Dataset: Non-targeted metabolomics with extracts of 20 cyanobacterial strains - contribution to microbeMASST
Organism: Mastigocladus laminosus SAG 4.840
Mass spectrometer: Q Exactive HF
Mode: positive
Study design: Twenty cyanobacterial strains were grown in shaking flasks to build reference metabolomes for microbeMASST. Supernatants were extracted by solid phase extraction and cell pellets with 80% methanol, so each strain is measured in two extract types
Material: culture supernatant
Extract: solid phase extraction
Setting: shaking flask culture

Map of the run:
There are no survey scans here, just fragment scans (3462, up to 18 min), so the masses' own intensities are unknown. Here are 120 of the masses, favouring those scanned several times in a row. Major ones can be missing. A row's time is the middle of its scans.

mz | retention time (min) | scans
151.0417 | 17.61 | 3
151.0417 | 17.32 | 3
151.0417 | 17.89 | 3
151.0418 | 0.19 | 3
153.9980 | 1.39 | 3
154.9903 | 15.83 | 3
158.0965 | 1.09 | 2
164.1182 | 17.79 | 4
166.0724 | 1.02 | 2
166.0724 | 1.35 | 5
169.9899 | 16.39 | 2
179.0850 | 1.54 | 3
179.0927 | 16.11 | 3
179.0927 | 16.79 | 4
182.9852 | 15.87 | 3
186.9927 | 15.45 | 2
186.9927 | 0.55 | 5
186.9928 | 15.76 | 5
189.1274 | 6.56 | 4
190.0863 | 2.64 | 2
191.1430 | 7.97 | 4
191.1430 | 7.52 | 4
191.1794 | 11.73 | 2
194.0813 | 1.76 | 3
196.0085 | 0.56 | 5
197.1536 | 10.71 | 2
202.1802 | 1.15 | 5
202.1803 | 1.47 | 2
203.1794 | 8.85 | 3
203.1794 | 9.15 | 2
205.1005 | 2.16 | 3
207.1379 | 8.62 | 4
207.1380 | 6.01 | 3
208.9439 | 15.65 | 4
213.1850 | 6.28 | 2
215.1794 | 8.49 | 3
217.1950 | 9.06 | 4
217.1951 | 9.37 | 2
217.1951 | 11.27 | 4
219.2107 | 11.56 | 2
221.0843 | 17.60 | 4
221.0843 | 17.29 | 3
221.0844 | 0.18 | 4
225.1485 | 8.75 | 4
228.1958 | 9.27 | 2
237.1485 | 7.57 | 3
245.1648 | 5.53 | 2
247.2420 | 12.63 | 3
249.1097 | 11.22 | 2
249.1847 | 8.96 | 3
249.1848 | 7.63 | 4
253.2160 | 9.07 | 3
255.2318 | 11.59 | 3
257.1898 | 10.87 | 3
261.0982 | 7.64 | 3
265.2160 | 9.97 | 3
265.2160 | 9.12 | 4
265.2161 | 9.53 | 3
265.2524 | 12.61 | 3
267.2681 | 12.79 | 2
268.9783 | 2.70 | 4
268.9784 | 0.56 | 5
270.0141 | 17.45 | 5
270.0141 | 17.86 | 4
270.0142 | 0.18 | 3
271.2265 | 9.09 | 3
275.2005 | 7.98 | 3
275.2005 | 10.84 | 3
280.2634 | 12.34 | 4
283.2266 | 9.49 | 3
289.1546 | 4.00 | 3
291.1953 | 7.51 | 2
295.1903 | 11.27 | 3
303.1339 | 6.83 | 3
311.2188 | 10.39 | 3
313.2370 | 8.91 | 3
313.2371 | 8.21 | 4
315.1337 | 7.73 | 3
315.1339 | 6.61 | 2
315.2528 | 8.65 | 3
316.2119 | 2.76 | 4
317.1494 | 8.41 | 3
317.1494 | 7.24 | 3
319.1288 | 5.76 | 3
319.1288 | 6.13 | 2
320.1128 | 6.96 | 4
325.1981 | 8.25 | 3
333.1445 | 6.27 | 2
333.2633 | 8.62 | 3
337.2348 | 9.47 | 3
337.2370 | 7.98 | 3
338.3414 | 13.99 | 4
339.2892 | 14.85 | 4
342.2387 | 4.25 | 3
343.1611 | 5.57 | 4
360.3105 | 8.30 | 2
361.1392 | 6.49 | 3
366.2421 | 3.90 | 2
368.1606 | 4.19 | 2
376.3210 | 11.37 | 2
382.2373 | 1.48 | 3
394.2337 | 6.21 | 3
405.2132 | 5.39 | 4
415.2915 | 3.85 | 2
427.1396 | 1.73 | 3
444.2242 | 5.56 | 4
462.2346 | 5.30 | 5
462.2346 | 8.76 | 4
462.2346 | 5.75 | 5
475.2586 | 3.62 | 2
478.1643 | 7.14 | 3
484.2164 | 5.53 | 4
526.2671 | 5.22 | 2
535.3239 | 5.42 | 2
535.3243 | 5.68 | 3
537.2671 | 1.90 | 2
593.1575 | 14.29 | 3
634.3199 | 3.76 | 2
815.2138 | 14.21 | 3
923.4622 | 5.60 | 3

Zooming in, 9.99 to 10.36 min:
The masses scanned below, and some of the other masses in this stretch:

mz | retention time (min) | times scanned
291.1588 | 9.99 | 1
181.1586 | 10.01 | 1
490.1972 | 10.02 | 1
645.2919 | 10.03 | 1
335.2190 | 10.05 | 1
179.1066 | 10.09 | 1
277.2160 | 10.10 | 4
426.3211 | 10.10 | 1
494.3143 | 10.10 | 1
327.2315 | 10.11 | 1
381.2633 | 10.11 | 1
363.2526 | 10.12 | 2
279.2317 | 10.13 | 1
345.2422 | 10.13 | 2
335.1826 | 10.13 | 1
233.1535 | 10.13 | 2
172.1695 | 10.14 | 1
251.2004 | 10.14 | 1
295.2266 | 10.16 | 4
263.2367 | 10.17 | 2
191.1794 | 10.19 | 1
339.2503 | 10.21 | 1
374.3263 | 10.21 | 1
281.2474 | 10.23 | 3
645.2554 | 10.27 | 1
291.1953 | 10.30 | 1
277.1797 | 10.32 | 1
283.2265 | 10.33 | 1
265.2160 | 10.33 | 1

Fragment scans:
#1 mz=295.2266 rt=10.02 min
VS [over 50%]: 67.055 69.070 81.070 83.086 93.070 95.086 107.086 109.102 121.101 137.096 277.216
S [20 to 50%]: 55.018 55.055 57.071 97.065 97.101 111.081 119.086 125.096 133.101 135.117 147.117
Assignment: The ion is C18H31O3+.
Peaks: 147.117 = C11H15+ | 137.096 = C9H13O+ | 135.117 = C10H15+ | 133.101 = C10H13+ | 125.096 = C8H13O+ | 121.101 = C9H13+ | 119.086 = C9H11+ | 111.081 = C7H11O+ | 109.102 = C8H13+ | 107.086 = C8H11+ | 97.101 = C7H13+ | 97.065 = C6H9O+ | 95.086 = C7H11+ | 93.070 = C7H9+ | 83.086 = C6H11+ | 81.070 = C6H9+ | 69.070 = C5H9+ | 67.055 = C5H7+ | 57.071 = C4H9+ | 55.055 = C4H7+ | 55.018 = C3H3O+

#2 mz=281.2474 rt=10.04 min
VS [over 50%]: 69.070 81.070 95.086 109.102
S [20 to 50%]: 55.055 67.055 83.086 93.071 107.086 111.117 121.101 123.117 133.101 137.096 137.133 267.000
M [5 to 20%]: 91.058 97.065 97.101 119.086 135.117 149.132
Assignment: The ion is C18H33O2+. Likely class: Fatty Acyls.
Peaks: 149.132 = C11H17+ | 137.133 = C10H17+ | 137.096 = C9H13O+ | 135.117 = C10H15+ | 133.101 = C10H13+ | 123.117 = C9H15+ | 121.101 = C9H13+ | 119.086 = C9H11+ | 111.117 = C8H15+ | 109.102 = C8H13+ | 107.086 = C8H11+ | 97.101 = C7H13+ | 97.065 = C6H9O+ | 95.086 = C7H11+ | 93.071 = C7H9+ | 83.086 = C6H11+ | 81.070 = C6H9+ | 69.070 = C5H9+ | 67.055 = C5H7+ | 55.055 = C4H7+

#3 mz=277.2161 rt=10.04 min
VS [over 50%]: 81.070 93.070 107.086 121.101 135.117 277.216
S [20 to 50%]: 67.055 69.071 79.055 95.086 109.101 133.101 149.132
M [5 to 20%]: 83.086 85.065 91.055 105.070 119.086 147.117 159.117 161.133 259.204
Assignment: The ion is C18H29O2+.
Peaks: 277.216 = precursor | 161.133 = C12H17+ | 159.117 = C12H15+ | 149.132 = C11H17+ | 147.117 = C11H15+ | 135.117 = C10H15+ | 133.101 = C10H13+ | 121.101 = C9H13+ | 119.086 = C9H11+ | 109.101 = C8H13+ | 107.086 = C8H11+ | 105.070 = C8H9+ | 95.086 = C7H11+ | 93.070 = C7H9+ | 91.055 = C7H7+ | 85.065 = C5H9O+ | 83.086 = C6H11+ | 81.070 = C6H9+ | 79.055 = C6H7+ | 69.071 = C5H9+ | 67.055 = C5H7+

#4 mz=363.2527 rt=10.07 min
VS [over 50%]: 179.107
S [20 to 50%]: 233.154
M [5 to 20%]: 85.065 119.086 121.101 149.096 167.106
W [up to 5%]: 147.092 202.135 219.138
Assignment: The ion is C22H35O4+.
Peaks: 233.154 = C15H21O2+ | 179.107 = C11H15O2+ | 167.106 = C10H15O2+ | 149.096 = C10H13O+ | 121.101 = C9H13+ | 119.086 = C9H11+ | 85.065 = C5H9O+

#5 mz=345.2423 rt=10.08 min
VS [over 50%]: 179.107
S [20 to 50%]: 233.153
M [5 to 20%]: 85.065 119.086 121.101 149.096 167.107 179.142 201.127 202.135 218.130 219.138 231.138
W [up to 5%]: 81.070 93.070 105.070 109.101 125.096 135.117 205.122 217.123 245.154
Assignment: The ion is C22H33O3+.
Peaks: 245.154 = C16H21O2+ | 233.153 = C15H21O2+ | 231.138 = C15H19O2+ | 219.138 = C14H19O2+ | 205.122 = C13H17O2+ | 179.107 = C11H15O2+ | 167.107 = C10H15O2+ | 149.096 = C10H13O+ | 125.096 = C8H13O+ | 121.101 = C9H13+ | 119.086 = C9H11+ | 105.070 = C8H9+ | 93.070 = C7H9+ | 85.065 = C5H9O+ | 81.070 = C6H9+

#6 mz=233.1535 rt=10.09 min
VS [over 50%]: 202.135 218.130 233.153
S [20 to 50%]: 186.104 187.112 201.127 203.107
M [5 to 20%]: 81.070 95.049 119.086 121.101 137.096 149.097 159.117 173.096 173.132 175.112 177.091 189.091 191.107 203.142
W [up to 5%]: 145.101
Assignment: The ion is C15H21O2+.
Peaks: 233.153 = precursor | 218.130 = C14H18O2+• | 203.107 = C13H15O2+ | 202.135 = C14H18O+• | 201.127 = C14H17O+ | 191.107 = C12H15O2+ | 189.091 = C12H13O2+ | 187.112 = C13H15O+ | 186.104 = C13H14O+• | 177.091 = C11H13O2+ | 175.112 = C12H15O+ | 173.132 = C13H17+ | 173.096 = C12H13O+ | 159.117 = C12H15+ | 149.097 = C10H13O+ | 145.101 = C11H13+ | 137.096 = C9H13O+ | 121.101 = C9H13+ | 119.086 = C9H11+ | 95.049 = C6H7O+ | 81.070 = C6H9+

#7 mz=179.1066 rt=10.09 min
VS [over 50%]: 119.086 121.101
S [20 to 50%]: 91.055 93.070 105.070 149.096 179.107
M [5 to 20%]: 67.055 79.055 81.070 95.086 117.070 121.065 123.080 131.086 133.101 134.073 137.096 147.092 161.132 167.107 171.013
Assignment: The ion is C11H15O2+.
Peaks: 149.096 = C10H13O+ | 137.096 = C9H13O+ | 134.073 = C9H10O+• | 133.101 = C10H13+ | 131.086 = C10H11+ | 123.080 = C8H11O+ | 121.101 = C9H13+ | 121.065 = C8H9O+ | 119.086 = C9H11+ | 117.070 = C9H9+ | 105.070 = C8H9+ | 95.086 = C7H11+ | 93.070 = C7H9+ | 91.055 = C7H7+ | 81.070 = C6H9+ | 79.055 = C6H7+ | 67.055 = C5H7+

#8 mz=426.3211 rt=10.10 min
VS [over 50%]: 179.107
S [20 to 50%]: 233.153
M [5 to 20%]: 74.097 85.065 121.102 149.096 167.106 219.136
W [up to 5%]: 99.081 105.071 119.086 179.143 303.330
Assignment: Best ion formula, uncertain: C24H44NO5+.
Peaks: 233.153 = C15H21O2+ | 179.107 = C11H15O2+ | 167.106 = C10H15O2+ | 149.096 = C10H13O+ | 121.102 = C9H13+ | 85.065 = C5H9O+ | 74.097 = C4H12N+

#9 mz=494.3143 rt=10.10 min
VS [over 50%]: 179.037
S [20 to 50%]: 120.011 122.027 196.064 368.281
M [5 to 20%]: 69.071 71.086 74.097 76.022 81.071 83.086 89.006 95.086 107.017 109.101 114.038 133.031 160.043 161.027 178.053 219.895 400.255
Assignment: Ranked ion formulas (unconfirmed): C24H48NO7S+, score 0.26. Low-mass fragments fit 109.101 C8H13+, 95.086 C7H11+, 69.071 C5H9+.

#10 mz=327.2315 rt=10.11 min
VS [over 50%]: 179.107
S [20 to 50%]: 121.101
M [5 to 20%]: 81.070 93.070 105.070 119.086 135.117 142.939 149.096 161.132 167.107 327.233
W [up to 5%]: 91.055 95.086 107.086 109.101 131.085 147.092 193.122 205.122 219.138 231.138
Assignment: The ion is C22H31O2+.
Peaks: 327.233 = precursor | 231.138 = C15H19O2+ | 179.107 = C11H15O2+ | 167.107 = C10H15O2+ | 161.132 = C12H17+ | 149.096 = C10H13O+ | 135.117 = C10H15+ | 121.101 = C9H13+ | 119.086 = C9H11+ | 109.101 = C8H13+ | 105.070 = C8H9+ | 95.086 = C7H11+ | 93.070 = C7H9+ | 81.070 = C6H9+

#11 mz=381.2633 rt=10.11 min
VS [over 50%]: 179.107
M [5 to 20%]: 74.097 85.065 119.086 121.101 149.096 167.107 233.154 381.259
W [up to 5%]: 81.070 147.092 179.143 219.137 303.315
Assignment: Best ion formula, uncertain: C22H37O5+.
Peaks: 233.154 = C15H21O2+ | 179.107 = C11H15O2+ | 167.107 = C10H15O2+ | 149.096 = C10H13O+ | 121.101 = C9H13+ | 119.086 = C9H11+ | 85.065 = C5H9O+

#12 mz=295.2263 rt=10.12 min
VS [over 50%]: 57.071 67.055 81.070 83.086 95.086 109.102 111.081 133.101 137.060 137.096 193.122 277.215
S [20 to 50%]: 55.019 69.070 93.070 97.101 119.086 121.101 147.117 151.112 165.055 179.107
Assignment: The ion is C18H31O3+.
Peaks: 193.122 = C12H17O2+ | 179.107 = C11H15O2+ | 151.112 = C10H15O+ | 147.117 = C11H15+ | 137.096 = C9H13O+ | 137.060 = C8H9O2+ | 133.101 = C10H13+ | 121.101 = C9H13+ | 119.086 = C9H11+ | 111.081 = C7H11O+ | 109.102 = C8H13+ | 97.101 = C7H13+ | 95.086 = C7H11+ | 93.070 = C7H9+ | 83.086 = C6H11+ | 81.070 = C6H9+ | 69.070 = C5H9+ | 67.055 = C5H7+ | 57.071 = C4H9+ | 55.019 = C3H3O+

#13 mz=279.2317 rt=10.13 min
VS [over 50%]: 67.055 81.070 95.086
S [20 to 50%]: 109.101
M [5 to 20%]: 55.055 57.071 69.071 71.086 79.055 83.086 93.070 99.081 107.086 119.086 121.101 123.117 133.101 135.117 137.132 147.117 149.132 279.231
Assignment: The ion is C18H31O2+.
Peaks: 279.231 = precursor | 149.132 = C11H17+ | 147.117 = C11H15+ | 137.132 = C10H17+ | 135.117 = C10H15+ | 133.101 = C10H13+ | 123.117 = C9H15+ | 121.101 = C9H13+ | 119.086 = C9H11+ | 109.101 = C8H13+ | 107.086 = C8H11+ | 99.081 = C6H11O+ | 95.086 = C7H11+ | 93.070 = C7H9+ | 83.086 = C6H11+ | 81.070 = C6H9+ | 79.055 = C6H7+ | 71.086 = C5H11+ | 69.071 = C5H9+ | 67.055 = C5H7+ | 57.071 = C4H9+ | 55.055 = C4H7+

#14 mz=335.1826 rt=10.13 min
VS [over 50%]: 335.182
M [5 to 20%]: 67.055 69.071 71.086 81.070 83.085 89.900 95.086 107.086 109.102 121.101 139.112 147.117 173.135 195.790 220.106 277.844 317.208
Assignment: Best ion formula, uncertain: C17H28NaO5+. The call may need more than this one scan.
Peaks: 335.182 = precursor | 147.117 = C11H15+ | 139.112 = C9H15O+ | 121.101 = C9H13+ | 109.102 = C8H13+ | 107.086 = C8H11+ | 95.086 = C7H11+ | 83.085 = C6H11+ | 81.070 = C6H9+ | 71.086 = C5H11+ | 69.071 = C5H9+ | 67.055 = C5H7+

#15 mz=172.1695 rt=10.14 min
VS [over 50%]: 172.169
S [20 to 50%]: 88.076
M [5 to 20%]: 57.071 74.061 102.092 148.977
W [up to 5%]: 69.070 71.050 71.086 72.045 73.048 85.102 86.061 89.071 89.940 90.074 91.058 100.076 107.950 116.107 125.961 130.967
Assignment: Ion C10H22NO+, likely [M+H]+ of C10H21NO; structure open.
Peaks: 172.169 = precursor | 116.107 = C6H14NO+ | 102.092 = C5H12NO+ | 100.076 = C5H10NO+ | 88.076 = C4H10NO+ | 85.102 = C6H13+ | 74.061 = C3H8NO+ | 72.045 = C3H6NO+ | 71.086 = C5H11+ | 71.050 = C4H7O+ | 69.070 = C5H9+ | 57.071 = C4H9+
Ranked candidates for C10H21NO [M+H]+: 0.21 Decanamide, CCCCCCCCCC(N)=O | 0.79 none of these

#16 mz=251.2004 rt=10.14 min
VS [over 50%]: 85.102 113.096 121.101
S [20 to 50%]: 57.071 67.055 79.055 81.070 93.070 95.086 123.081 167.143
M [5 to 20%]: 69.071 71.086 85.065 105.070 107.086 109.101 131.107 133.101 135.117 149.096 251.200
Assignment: The ion is C16H27O2+.
Peaks: 251.200 = precursor | 167.143 = C11H19O+ | 149.096 = C10H13O+ | 135.117 = C10H15+ | 133.101 = C10H13+ | 131.107 = C7H15O2+ | 123.081 = C8H11O+ | 121.101 = C9H13+ | 113.096 = C7H13O+ | 109.101 = C8H13+ | 107.086 = C8H11+ | 105.070 = C8H9+ | 95.086 = C7H11+ | 93.070 = C7H9+ | 85.102 = C6H13+ | 85.065 = C5H9O+ | 81.070 = C6H9+ | 79.055 = C6H7+ | 71.086 = C5H11+ | 69.071 = C5H9+ | 67.055 = C5H7+ | 57.071 = C4H9+

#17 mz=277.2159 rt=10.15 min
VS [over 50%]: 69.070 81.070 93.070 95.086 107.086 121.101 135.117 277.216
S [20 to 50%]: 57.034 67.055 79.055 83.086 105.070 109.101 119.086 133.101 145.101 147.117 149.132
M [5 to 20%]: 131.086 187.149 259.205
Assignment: The ion is C18H29O2+.
Peaks: 277.216 = precursor | 187.149 = C14H19+ | 149.132 = C11H17+ | 147.117 = C11H15+ | 145.101 = C11H13+ | 135.117 = C10H15+ | 133.101 = C10H13+ | 131.086 = C10H11+ | 121.101 = C9H13+ | 119.086 = C9H11+ | 109.101 = C8H13+ | 107.086 = C8H11+ | 105.070 = C8H9+ | 95.086 = C7H11+ | 93.070 = C7H9+ | 83.086 = C6H11+ | 81.070 = C6H9+ | 79.055 = C6H7+ | 69.070 = C5H9+ | 67.055 = C5H7+ | 57.034 = C3H5O+

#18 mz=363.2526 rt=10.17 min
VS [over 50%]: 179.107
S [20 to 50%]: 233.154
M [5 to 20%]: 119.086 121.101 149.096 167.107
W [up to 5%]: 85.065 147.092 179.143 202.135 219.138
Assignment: The ion is C22H35O4+.
Peaks: 233.154 = C15H21O2+ | 179.107 = C11H15O2+ | 167.107 = C10H15O2+ | 149.096 = C10H13O+ | 121.101 = C9H13+ | 119.086 = C9H11+ | 85.065 = C5H9O+

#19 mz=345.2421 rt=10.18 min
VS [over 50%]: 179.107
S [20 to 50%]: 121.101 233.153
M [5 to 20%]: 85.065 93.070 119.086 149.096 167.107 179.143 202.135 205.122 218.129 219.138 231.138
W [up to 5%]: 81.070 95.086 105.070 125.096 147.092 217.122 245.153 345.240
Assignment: The ion is C22H33O3+.
Peaks: 345.240 = precursor | 245.153 = C16H21O2+ | 233.153 = C15H21O2+ | 231.138 = C15H19O2+ | 219.138 = C14H19O2+ | 217.122 = C14H17O2+ | 179.143 = C12H19O+ | 179.107 = C11H15O2+ | 167.107 = C10H15O2+ | 149.096 = C10H13O+ | 125.096 = C8H13O+ | 121.101 = C9H13+ | 119.086 = C9H11+ | 105.070 = C8H9+ | 95.086 = C7H11+ | 93.070 = C7H9+ | 85.065 = C5H9O+ | 81.070 = C6H9+

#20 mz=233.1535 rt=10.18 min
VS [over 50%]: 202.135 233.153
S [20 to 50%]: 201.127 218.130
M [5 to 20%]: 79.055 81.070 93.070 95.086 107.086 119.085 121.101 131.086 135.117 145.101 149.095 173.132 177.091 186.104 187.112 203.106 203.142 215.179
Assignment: The ion is C15H21O2+.
Peaks: 233.153 = precursor | 218.130 = C14H18O2+• | 203.106 = C13H15O2+ | 202.135 = C14H18O+• | 201.127 = C14H17O+ | 187.112 = C13H15O+ | 186.104 = C13H14O+• | 177.091 = C11H13O2+ | 173.132 = C13H17+ | 145.101 = C11H13+ | 135.117 = C10H15+ | 131.086 = C10H11+ | 121.101 = C9H13+ | 119.085 = C9H11+ | 107.086 = C8H11+ | 95.086 = C7H11+ | 93.070 = C7H9+ | 81.070 = C6H9+ | 79.055 = C6H7+

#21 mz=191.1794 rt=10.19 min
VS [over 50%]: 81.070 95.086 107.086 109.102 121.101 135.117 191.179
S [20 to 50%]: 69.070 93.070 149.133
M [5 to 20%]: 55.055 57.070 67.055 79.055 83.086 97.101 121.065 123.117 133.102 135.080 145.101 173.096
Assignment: The ion is C14H23+.
Peaks: 191.179 = precursor | 149.133 = C11H17+ | 135.117 = C10H15+ | 133.102 = C10H13+ | 123.117 = C9H15+ | 121.101 = C9H13+ | 109.102 = C8H13+ | 107.086 = C8H11+ | 97.101 = C7H13+ | 95.086 = C7H11+ | 93.070 = C7H9+ | 83.086 = C6H11+ | 81.070 = C6H9+ | 79.055 = C6H7+ | 69.070 = C5H9+ | 67.055 = C5H7+ | 57.070 = C4H9+ | 55.055 = C4H7+

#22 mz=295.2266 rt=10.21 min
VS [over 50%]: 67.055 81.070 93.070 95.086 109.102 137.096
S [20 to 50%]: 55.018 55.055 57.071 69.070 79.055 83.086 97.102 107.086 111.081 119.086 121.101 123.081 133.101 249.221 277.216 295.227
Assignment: The ion is C18H31O3+.
Peaks: 295.227 = precursor | 249.221 = C17H29O+ | 137.096 = C9H13O+ | 133.101 = C10H13+ | 123.081 = C8H11O+ | 121.101 = C9H13+ | 119.086 = C9H11+ | 111.081 = C7H11O+ | 109.102 = C8H13+ | 107.086 = C8H11+ | 97.102 = C7H13+ | 95.086 = C7H11+ | 93.070 = C7H9+ | 83.086 = C6H11+ | 81.070 = C6H9+ | 79.055 = C6H7+ | 69.070 = C5H9+ | 67.055 = C5H7+ | 57.071 = C4H9+ | 55.055 = C4H7+ | 55.018 = C3H3O+

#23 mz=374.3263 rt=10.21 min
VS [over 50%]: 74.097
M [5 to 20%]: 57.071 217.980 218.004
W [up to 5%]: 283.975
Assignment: The ion is C21H44NO4+.
Peaks: 74.097 = C4H12N+ | 57.071 = C4H9+
Ranked candidates for C21H40O4 [M+NH4]+: 0.12 [(Z)-Octadec-9-Enyl] (2r)-2,3-Bis(Oxidanyl)propanoate, CCCCCCCCC=CCCCCCCCCOC(=O)C(O)CO | 0.88 none of these

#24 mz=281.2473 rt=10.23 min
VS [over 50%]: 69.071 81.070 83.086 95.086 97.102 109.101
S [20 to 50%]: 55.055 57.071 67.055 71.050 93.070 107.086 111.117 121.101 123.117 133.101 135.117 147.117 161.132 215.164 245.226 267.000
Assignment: The ion is C18H33O2+.
Peaks: 147.117 = C11H15+ | 135.117 = C10H15+ | 133.101 = C10H13+ | 123.117 = C9H15+ | 121.101 = C9H13+ | 111.117 = C8H15+ | 109.101 = C8H13+ | 107.086 = C8H11+ | 97.102 = C7H13+ | 95.086 = C7H11+ | 93.070 = C7H9+ | 83.086 = C6H11+ | 81.070 = C6H9+ | 71.050 = C4H7O+ | 69.071 = C5H9+ | 67.055 = C5H7+ | 57.071 = C4H9+ | 55.055 = C4H7+

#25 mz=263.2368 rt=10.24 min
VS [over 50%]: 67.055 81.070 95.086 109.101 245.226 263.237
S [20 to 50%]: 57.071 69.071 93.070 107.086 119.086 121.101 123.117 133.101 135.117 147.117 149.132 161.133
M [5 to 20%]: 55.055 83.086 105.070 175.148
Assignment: The ion is C18H31O+.
Peaks: 263.237 = precursor | 245.226 = C18H29+ | 175.148 = C13H19+ | 161.133 = C12H17+ | 149.132 = C11H17+ | 147.117 = C11H15+ | 135.117 = C10H15+ | 133.101 = C10H13+ | 123.117 = C9H15+ | 121.101 = C9H13+ | 119.086 = C9H11+ | 109.101 = C8H13+ | 107.086 = C8H11+ | 105.070 = C8H9+ | 95.086 = C7H11+ | 93.070 = C7H9+ | 83.086 = C6H11+ | 81.070 = C6H9+ | 69.071 = C5H9+ | 67.055 = C5H7+ | 57.071 = C4H9+ | 55.055 = C4H7+

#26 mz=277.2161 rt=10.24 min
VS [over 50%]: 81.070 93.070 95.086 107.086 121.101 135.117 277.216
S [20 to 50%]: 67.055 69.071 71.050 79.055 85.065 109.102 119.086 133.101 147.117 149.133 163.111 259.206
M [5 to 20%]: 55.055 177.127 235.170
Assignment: The ion is C18H29O2+. Likely class: Fatty Acyls.
Peaks: 277.216 = precursor | 259.206 = C18H27O+ | 235.170 = C15H23O2+ | 177.127 = C12H17O+ | 163.111 = C11H15O+ | 149.133 = C11H17+ | 147.117 = C11H15+ | 135.117 = C10H15+ | 133.101 = C10H13+ | 121.101 = C9H13+ | 119.086 = C9H11+ | 109.102 = C8H13+ | 107.086 = C8H11+ | 95.086 = C7H11+ | 93.070 = C7H9+ | 85.065 = C5H9O+ | 81.070 = C6H9+ | 79.055 = C6H7+ | 71.050 = C4H7O+ | 69.071 = C5H9+ | 67.055 = C5H7+ | 55.055 = C4H7+

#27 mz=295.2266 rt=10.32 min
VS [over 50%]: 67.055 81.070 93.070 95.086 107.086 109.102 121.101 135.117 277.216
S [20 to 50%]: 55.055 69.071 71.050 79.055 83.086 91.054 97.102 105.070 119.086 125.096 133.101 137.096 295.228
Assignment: The ion is C18H31O3+.
Peaks: 295.228 = precursor | 277.216 = C18H29O2+ | 137.096 = C9H13O+ | 135.117 = C10H15+ | 133.101 = C10H13+ | 125.096 = C8H13O+ | 121.101 = C9H13+ | 119.086 = C9H11+ | 109.102 = C8H13+ | 107.086 = C8H11+ | 105.070 = C8H9+ | 97.102 = C7H13+ | 95.086 = C7H11+ | 93.070 = C7H9+ | 91.054 = C7H7+ | 83.086 = C6H11+ | 81.070 = C6H9+ | 79.055 = C6H7+ | 71.050 = C4H7O+ | 69.071 = C5H9+ | 67.055 = C5H7+ | 55.055 = C4H7+

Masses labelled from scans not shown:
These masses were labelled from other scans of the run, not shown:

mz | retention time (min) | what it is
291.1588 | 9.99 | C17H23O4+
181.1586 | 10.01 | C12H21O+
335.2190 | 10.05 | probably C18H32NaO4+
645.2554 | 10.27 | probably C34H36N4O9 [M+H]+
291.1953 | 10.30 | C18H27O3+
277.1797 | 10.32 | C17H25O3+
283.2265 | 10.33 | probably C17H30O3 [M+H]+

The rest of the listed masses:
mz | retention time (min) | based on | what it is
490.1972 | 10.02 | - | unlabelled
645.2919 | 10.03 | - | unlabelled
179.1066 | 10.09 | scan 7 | C11H15O2+
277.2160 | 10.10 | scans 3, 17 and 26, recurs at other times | C18H29O2+ (perhaps background, or a peak's tail)
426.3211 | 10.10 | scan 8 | tentatively C24H44NO5+
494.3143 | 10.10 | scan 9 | unlabelled
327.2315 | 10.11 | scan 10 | C22H31O2+
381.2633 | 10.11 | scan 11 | tentatively C22H37O5+
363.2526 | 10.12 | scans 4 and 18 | C22H35O4+
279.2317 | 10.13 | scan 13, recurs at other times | C18H31O2+ (perhaps background, or a peak's tail)
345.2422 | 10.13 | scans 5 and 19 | C22H33O3+
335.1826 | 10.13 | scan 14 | tentatively C17H28NaO5+
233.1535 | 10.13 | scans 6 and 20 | C15H21O2+
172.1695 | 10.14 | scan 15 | probably C10H21NO [M+H]+
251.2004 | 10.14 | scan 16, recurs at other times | C16H27O2+ (perhaps background, or a peak's tail)
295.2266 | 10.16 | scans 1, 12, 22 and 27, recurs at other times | C18H31O3+ (perhaps background, or a peak's tail)
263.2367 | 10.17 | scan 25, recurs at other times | C18H31O+ (perhaps background, or a peak's tail)
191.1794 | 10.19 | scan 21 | C14H23+
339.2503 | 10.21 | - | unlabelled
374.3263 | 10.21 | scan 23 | C21H44NO4+
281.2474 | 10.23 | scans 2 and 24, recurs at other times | C18H33O2+ (perhaps background, or a peak's tail)
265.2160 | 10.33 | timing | probably [M+H-H2O]+ of the molecule that gives 283.2265 (C17H30O3)

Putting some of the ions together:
- At 10.33 min, 2 masses probably come from one molecule, C17H30O3: 283.2265 [M+H]+ and 265.2160 [M+H-H2O]+.